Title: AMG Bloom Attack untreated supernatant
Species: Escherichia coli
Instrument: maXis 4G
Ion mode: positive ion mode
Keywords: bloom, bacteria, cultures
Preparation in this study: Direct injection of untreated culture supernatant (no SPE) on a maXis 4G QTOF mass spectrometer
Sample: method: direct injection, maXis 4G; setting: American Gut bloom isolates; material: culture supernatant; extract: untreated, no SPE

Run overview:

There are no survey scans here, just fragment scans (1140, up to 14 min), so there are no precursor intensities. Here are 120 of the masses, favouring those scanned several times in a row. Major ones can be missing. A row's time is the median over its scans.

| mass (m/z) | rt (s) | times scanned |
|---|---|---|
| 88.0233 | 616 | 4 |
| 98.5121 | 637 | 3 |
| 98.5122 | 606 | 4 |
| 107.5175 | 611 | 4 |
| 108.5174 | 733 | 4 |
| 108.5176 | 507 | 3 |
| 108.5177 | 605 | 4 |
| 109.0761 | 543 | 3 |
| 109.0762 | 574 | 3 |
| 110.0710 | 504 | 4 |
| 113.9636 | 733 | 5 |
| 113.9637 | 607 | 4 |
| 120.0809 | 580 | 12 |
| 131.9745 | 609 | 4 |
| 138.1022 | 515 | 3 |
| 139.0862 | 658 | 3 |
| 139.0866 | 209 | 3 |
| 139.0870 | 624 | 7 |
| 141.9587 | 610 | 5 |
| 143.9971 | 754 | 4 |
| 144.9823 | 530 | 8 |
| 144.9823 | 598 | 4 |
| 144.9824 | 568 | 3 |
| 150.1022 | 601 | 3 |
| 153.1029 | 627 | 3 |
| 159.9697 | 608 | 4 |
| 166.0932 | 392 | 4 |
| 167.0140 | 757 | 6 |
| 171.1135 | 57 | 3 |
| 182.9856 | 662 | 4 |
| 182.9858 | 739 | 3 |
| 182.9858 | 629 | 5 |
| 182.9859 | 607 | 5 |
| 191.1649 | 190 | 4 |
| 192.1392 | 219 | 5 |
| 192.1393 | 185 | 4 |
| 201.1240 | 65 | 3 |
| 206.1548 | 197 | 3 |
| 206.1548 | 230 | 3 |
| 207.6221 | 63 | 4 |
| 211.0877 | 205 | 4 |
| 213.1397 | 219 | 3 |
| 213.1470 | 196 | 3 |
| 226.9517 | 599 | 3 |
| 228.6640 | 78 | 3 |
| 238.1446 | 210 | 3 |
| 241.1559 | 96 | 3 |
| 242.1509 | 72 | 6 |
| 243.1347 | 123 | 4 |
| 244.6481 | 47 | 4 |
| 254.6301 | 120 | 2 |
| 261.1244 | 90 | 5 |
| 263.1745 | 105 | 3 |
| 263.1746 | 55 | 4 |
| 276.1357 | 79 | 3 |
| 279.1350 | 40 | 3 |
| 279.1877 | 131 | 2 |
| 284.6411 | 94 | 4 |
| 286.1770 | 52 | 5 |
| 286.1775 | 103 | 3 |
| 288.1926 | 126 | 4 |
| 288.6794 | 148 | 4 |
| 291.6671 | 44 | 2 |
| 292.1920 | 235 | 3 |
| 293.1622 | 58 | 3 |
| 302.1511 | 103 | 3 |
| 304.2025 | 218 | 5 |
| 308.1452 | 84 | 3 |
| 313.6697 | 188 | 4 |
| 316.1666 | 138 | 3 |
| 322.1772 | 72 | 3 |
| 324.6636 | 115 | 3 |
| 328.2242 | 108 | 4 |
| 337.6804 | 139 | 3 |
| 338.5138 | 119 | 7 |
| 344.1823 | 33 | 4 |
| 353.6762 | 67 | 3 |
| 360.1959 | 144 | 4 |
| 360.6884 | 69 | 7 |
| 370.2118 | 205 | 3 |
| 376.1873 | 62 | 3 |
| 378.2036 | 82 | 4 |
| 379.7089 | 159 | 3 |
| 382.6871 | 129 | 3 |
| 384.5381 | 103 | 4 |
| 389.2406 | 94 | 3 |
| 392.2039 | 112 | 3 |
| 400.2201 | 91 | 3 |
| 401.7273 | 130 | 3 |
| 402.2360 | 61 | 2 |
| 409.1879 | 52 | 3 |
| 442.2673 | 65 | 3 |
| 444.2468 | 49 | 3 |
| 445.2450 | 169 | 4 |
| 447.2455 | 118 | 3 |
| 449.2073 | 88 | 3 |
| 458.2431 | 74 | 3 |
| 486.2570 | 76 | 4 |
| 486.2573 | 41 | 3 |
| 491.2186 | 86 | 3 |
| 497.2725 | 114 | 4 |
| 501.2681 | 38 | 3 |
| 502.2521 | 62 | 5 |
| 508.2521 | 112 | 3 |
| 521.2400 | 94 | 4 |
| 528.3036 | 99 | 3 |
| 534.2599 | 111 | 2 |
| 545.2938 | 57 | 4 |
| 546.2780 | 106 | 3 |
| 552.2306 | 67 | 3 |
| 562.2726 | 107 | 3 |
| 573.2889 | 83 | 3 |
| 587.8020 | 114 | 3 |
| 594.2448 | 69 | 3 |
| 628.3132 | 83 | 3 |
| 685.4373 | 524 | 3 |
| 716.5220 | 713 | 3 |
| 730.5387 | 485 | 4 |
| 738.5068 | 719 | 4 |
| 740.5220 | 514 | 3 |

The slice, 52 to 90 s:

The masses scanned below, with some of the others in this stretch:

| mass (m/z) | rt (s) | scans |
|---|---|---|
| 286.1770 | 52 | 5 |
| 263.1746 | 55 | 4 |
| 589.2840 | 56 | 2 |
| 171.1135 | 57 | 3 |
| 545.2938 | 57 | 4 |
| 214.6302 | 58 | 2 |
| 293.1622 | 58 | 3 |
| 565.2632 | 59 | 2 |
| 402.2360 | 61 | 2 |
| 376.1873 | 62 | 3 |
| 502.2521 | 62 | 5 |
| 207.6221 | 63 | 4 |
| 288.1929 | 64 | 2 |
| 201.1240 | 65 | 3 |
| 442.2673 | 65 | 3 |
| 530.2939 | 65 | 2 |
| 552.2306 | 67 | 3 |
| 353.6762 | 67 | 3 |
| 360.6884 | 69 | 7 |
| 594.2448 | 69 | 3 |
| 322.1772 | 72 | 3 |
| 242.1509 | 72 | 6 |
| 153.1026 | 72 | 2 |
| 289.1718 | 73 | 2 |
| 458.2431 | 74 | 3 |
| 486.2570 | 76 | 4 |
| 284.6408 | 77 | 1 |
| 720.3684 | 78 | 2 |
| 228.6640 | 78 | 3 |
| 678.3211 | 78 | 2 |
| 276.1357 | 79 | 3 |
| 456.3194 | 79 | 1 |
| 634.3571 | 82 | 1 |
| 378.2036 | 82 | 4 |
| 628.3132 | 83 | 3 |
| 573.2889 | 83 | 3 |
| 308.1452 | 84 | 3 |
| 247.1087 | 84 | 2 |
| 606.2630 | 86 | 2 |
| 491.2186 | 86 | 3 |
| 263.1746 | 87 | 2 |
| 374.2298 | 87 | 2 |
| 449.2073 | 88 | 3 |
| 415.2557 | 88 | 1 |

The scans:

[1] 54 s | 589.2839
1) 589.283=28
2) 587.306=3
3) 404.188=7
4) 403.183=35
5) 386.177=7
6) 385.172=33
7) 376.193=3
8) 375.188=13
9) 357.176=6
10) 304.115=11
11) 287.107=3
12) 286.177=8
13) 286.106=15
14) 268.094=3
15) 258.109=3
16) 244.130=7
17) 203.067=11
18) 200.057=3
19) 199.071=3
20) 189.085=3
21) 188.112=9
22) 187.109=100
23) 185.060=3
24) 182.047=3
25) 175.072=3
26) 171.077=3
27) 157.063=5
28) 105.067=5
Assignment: C24H41N6O11+; most likely C24H40N6O11 as [M+H]+. No structure assigned. Estimated probability 0.90. Class: Carboxylic acids and derivatives.
Candidates for C24H40N6O11 [M+H]+, with the chance of each: CC(NC(=O)C1CCCN1C(=O)C(NC(=O)C(NC(=O)C(CC(=O)O)NC(=O)C(N)CO)C(C)O)C(C)C)C(=O)O (in silico): 11%; other: 89%

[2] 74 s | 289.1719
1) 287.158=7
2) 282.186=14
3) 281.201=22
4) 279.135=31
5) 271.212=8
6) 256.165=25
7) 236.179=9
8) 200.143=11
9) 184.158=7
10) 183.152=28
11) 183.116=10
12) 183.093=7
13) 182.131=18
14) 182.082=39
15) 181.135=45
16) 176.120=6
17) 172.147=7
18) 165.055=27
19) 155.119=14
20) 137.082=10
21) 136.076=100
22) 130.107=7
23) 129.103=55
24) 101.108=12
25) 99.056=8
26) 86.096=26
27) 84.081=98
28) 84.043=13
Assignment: Low-mass fragments fit 155.119 C8H15N2O+, 129.103 C6H13N2O+, 101.108 C5H13N2+, 86.096 C5H12N+, 84.081 C5H10N+. Often a marker: 86.096 (leucine or isoleucine immonium), 84.081 (lysine or pipecolate immonium); isomers are possible. No formula scored well. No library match.

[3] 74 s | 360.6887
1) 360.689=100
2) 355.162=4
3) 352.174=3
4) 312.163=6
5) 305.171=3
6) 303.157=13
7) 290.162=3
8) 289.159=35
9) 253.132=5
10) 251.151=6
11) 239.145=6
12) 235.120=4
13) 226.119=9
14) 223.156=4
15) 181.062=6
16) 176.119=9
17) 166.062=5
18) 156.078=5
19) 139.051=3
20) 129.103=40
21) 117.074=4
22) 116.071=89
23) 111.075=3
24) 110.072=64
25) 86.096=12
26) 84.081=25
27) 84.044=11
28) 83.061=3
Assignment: Low-mass fragments fit 129.103 C6H13N2O+, 116.071 C5H10NO2+, 86.096 C5H12N+, 84.081 C5H10N+. Often a marker: 84.081 (lysine or pipecolate immonium); isomers are possible. No formula scored well. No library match.

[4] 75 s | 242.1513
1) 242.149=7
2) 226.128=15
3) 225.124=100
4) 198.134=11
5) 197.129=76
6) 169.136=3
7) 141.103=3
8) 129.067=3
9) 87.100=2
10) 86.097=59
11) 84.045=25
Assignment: Losses from the precursor: NH3 to 225.124, CH3NO to 197.129. Fragment formulas: 225.124 C11H17N2O3+, 197.129 C10H17N2O2+. Tentatively CC(C)CC1NC(=O)C(CCC(N)=O)NC1=O or a related isomer (C11H19N3O3, [M+H]+). Estimated probability 0.63. Class: Carboxylic acids and derivatives.

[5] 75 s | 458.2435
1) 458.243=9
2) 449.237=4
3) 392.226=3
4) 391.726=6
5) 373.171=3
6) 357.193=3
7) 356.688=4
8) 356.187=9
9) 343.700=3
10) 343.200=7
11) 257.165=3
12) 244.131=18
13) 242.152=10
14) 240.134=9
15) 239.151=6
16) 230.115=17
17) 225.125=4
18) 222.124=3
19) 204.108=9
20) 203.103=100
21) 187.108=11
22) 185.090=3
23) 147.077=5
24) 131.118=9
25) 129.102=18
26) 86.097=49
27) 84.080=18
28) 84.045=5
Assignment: Low-mass fragments fit 86.097 C5H12N+, 84.080 C5H10N+, 84.045 C4H6NO+. Often a marker: 86.097 (leucine or isoleucine immonium), 84.080 (lysine or pipecolate immonium); isomers are possible. No formula scored well. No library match.

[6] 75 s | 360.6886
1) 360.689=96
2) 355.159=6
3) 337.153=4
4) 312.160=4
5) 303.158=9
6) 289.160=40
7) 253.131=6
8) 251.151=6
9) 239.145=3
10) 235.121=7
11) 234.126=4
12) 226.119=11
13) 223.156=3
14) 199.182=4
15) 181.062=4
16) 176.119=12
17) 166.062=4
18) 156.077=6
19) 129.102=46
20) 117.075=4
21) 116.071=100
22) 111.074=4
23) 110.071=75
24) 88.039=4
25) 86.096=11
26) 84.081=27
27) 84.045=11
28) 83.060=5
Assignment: Low-mass fragments fit 116.071 C5H10NO2+, 86.096 C5H12N+, 84.081 C5H10N+, 84.045 C4H6NO+. Often a marker: 84.081 (lysine or pipecolate immonium); isomers are possible. No formula scored well. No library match.

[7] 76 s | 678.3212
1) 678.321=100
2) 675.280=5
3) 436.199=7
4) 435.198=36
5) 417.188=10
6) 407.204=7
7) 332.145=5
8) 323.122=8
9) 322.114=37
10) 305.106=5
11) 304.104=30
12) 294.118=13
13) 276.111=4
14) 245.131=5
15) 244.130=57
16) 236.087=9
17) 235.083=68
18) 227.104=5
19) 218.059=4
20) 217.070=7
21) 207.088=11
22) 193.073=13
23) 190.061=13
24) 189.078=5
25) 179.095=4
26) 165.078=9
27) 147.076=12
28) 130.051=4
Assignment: Tentative composition C29H44N9O10+. Estimated probability 0.84.

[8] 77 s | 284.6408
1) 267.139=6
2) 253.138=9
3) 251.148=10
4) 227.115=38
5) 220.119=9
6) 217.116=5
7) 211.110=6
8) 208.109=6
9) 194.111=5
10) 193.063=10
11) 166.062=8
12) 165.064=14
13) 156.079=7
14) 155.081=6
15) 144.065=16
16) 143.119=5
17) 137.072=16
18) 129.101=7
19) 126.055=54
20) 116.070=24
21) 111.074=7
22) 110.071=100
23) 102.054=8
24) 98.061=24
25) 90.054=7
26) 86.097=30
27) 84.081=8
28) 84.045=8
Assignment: Low-mass fragments fit 84.081 C5H10N+, 84.045 C4H6NO+. No formula scored well. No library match.

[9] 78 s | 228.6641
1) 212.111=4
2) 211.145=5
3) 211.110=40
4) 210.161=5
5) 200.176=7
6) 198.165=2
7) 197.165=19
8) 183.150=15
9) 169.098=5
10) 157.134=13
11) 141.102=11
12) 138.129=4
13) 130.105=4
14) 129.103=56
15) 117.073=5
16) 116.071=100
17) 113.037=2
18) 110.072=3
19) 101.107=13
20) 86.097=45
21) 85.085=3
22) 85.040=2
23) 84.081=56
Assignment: No formula scored well. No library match.

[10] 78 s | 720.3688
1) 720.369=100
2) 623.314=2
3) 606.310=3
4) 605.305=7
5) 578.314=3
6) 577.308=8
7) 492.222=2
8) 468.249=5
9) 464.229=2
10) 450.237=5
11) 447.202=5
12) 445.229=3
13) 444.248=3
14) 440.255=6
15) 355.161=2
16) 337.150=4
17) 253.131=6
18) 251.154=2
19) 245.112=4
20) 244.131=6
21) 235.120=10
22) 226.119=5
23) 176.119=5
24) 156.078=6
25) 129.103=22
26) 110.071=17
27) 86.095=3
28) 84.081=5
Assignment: Tentative composition C32H50N9O10+. Estimated probability 0.54.

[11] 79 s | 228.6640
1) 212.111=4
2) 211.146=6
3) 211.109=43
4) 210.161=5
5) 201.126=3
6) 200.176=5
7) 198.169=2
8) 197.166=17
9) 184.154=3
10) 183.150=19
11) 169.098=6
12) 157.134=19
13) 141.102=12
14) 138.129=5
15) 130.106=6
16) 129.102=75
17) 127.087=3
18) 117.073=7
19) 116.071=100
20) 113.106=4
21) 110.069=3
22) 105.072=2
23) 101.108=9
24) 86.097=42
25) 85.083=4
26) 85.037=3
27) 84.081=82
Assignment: No formula scored well. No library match.

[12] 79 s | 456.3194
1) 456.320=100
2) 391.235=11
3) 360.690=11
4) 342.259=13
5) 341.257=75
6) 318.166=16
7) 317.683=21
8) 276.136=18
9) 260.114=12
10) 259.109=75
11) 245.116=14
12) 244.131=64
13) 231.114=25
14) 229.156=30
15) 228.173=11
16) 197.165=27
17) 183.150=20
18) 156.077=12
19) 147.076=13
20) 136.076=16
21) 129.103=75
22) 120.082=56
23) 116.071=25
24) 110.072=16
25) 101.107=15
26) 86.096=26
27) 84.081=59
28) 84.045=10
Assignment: Fragments: 244.131 C10H18N3O4+, 229.156 C11H21N2O3+, 197.165 C11H21N2O+, 129.103 C6H13N2O+, 120.082 C8H10N+, 84.081 C5H10N+. C22H42N5O5+; most likely C22H41N5O5 as [M+H]+. No structure assigned. Estimated probability 0.94.
Candidates for C22H41N5O5 [M+H]+, with the chance of each: CC(C)CC(NC(=O)C(NC(=O)C(N)CCCCN)C(C)C)C(=O)N1CCCC1C(=O)O (in silico): 9%; CCC(C)C(NC(=O)C(NC(=O)C(N)CCCCN)C(C)C)C(=O)N1CCCC1C(=O)O (in silico): 3%; other: 88%

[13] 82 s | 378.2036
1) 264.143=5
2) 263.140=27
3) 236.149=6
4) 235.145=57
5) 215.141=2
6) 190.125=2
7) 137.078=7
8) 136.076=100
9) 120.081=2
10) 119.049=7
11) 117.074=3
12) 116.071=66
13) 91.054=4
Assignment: Likely Tyr-Val-Pro, CC(C)C(NC(=O)C(N)Cc1ccc(O)cc1)C(=O)N1CCCC1C(=O)O or a close isomer (C19H27N3O5, [M+H]+). Estimated probability 0.78. Class: Carboxylic acids and derivatives.

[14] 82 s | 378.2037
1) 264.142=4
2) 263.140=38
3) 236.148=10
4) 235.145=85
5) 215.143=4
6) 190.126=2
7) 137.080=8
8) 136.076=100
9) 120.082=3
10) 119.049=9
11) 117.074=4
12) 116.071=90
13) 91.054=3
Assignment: Assigned product ions: 136.076 C8H10NO+, 116.071 C5H10NO2+. Likely Tyr-Val-Pro, CC(C)C(NC(=O)C(N)Cc1ccc(O)cc1)C(=O)N1CCCC1C(=O)O or a close isomer (C19H27N3O5, [M+H]+). Estimated probability 0.70. Class: Carboxylic acids and derivatives.

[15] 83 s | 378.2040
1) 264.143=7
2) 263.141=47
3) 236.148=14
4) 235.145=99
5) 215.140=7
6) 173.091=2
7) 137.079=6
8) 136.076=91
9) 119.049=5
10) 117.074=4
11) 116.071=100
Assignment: Fragment formulas: 263.141 C14H19N2O3+, 235.145 C13H19N2O2+, 215.140 C10H19N2O3+, 136.076 C8H10NO+, 119.049 C8H7O+, 116.071 C5H10NO2+. C19H28N3O5+; most likely C19H27N3O5 as [M+H]+. No structure assigned. Estimated probability 0.96. Class: Carboxylic acids and derivatives.
Candidates for C19H27N3O5 [M+H]+, with the chance of each: Val-Tyr-Pro, CC(C)C(N)C(=O)NC(Cc1ccc(O)cc1)C(=O)N1CCCC1C(=O)O: 27%; Tyr-Val-Pro, CC(C)C(NC(=O)C(N)Cc1ccc(O)cc1)C(=O)N1CCCC1C(=O)O: 20%; other: 53%

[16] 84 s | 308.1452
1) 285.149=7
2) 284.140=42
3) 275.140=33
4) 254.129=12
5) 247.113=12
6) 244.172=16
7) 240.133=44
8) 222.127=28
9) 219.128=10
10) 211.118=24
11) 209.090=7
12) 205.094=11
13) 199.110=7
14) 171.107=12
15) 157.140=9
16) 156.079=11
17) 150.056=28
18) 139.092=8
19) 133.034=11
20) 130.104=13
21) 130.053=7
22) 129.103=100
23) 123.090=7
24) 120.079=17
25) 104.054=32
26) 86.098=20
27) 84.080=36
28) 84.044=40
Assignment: Low-mass fragments fit 84.080 C5H10N+. Often a marker: 84.080 (lysine or pipecolate immonium); isomers are possible. No formula scored well. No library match.

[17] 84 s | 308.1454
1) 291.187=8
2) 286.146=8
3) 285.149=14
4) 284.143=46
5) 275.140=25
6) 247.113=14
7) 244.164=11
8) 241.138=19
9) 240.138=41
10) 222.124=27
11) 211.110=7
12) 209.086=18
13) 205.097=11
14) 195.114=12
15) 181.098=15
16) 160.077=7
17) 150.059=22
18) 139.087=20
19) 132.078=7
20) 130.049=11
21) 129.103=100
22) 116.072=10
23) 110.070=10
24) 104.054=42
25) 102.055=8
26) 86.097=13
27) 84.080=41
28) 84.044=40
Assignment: Low-mass fragments fit 116.072 C5H10NO2+, 102.055 C4H8NO2+, 86.097 C5H12N+, 84.080 C5H10N+. Often a marker: 84.080 (lysine or pipecolate immonium); isomers are possible. No formula scored well. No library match.

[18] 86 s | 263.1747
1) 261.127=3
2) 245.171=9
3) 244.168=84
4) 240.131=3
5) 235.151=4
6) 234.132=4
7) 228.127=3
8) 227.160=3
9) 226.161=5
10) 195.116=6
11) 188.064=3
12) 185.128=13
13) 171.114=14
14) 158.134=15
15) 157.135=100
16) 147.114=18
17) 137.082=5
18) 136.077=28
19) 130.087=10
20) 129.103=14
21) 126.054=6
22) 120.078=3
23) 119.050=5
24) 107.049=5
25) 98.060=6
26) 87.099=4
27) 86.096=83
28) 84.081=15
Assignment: Losses from the precursor: C6H6 to 185.128. Low-mass fragments fit 157.135 C8H17N2O+, 136.077 C8H10NO+, 129.103 C6H13N2O+, 86.096 C5H12N+, 84.081 C5H10N+. Often a marker: 136.077 (tyrosine immonium), 86.096 (leucine or isoleucine immonium); isomers are possible. No formula scored well. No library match.

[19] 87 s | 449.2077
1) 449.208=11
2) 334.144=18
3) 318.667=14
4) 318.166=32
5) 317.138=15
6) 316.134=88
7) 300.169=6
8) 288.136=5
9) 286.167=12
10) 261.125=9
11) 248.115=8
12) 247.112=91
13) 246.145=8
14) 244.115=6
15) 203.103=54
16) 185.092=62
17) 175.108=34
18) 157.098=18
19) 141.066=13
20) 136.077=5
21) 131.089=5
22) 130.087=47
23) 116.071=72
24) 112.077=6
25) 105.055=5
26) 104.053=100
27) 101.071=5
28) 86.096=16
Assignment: Likely CSCCC(NC(=O)C(NC(=O)C(N)C(C)O)C(C)O)C(=O)N1CCCC1C(=O)O or a close isomer (C18H32N4O7S, [M+H]+). Estimated probability 0.77. Class: Carboxylic acids and derivatives.

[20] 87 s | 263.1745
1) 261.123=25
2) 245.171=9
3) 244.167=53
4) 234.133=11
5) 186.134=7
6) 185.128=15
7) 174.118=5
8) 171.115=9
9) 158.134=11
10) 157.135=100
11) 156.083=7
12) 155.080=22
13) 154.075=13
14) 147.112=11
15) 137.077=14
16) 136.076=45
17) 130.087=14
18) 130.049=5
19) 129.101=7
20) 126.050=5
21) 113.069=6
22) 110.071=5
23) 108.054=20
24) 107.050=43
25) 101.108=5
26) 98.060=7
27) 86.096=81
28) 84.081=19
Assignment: Low-mass fragments fit 157.135 C8H17N2O+, 130.087 C6H12NO2+, 101.108 C5H13N2+, 86.096 C5H12N+, 84.081 C5H10N+. Often a marker: 86.096 (leucine or isoleucine immonium), 84.081 (lysine or pipecolate immonium); isomers are possible. No formula scored well. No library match.

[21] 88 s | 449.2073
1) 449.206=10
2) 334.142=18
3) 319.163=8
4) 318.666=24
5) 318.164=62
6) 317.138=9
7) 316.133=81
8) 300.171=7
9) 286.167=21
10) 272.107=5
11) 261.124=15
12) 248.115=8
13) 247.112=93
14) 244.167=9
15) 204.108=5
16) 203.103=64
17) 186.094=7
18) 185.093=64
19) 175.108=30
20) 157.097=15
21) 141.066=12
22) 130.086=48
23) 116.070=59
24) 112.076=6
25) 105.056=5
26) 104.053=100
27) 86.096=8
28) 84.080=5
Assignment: Likely CSCCC(NC(=O)C(NC(=O)C(N)C(C)O)C(C)O)C(=O)N1CCCC1C(=O)O or a close isomer (C18H32N4O7S, [M+H]+). Estimated probability 0.77. Class: Carboxylic acids and derivatives.

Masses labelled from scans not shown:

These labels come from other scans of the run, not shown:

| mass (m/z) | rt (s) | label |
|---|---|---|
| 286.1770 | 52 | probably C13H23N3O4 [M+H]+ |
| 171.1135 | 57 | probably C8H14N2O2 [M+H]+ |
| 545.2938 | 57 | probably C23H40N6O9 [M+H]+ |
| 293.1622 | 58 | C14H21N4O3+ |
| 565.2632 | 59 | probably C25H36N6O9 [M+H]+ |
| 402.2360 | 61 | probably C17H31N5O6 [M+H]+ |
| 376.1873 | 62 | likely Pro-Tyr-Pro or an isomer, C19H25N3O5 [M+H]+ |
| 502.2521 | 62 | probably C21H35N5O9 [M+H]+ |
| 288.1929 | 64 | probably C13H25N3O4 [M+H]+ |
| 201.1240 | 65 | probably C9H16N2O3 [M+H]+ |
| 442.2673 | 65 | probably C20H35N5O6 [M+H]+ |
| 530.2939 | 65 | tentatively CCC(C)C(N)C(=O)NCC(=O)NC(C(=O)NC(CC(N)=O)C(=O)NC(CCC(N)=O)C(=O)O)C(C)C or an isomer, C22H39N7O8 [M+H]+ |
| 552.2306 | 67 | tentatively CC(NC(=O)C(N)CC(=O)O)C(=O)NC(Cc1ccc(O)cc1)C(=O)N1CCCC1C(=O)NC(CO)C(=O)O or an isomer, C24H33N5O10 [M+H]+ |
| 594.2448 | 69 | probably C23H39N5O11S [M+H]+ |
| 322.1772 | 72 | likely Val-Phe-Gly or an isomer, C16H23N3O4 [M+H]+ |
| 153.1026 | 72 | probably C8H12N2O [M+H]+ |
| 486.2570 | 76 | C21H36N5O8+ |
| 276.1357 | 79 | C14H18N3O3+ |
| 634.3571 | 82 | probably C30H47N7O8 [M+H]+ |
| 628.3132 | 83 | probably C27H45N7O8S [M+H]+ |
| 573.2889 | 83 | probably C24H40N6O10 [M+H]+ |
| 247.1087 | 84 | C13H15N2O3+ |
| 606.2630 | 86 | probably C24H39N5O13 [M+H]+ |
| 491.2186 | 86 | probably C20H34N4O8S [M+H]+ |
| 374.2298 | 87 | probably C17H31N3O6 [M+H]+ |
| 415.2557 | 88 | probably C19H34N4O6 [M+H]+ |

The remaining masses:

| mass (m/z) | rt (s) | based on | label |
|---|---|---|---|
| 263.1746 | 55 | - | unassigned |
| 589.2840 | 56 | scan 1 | probably C24H40N6O11 [M+H]+ |
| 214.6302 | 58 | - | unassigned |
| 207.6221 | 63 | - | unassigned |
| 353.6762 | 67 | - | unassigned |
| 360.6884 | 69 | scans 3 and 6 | unassigned |
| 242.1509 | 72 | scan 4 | tentatively CC(C)CC1NC(=O)C(CCC(N)=O)NC1=O or an isomer, C11H19N3O3 [M+H]+ |
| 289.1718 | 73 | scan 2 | unassigned |
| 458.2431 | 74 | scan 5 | unassigned |
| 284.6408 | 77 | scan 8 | unassigned |
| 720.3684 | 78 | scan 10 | tentatively C32H50N9O10+ |
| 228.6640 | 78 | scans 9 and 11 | unassigned |
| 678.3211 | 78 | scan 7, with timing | tentatively C29H44N9O10+, though it may just be [M+2Na-H]+ of the molecule that gives 634.3571 (C30H47N7O8) |
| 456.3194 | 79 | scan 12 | probably C22H41N5O5 [M+H]+ |
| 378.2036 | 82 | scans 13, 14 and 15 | likely Tyr-Val-Pro or an isomer, C19H27N3O5 [M+H]+ |
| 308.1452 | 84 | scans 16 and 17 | unassigned |
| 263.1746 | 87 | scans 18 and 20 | unassigned |
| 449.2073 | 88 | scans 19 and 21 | likely CSCCC(NC(=O)C(NC(=O)C(N)C(C)O)C(C)O)C(=O)N1CCCC1C(=O)O or an isomer, C18H32N4O7S [M+H]+ |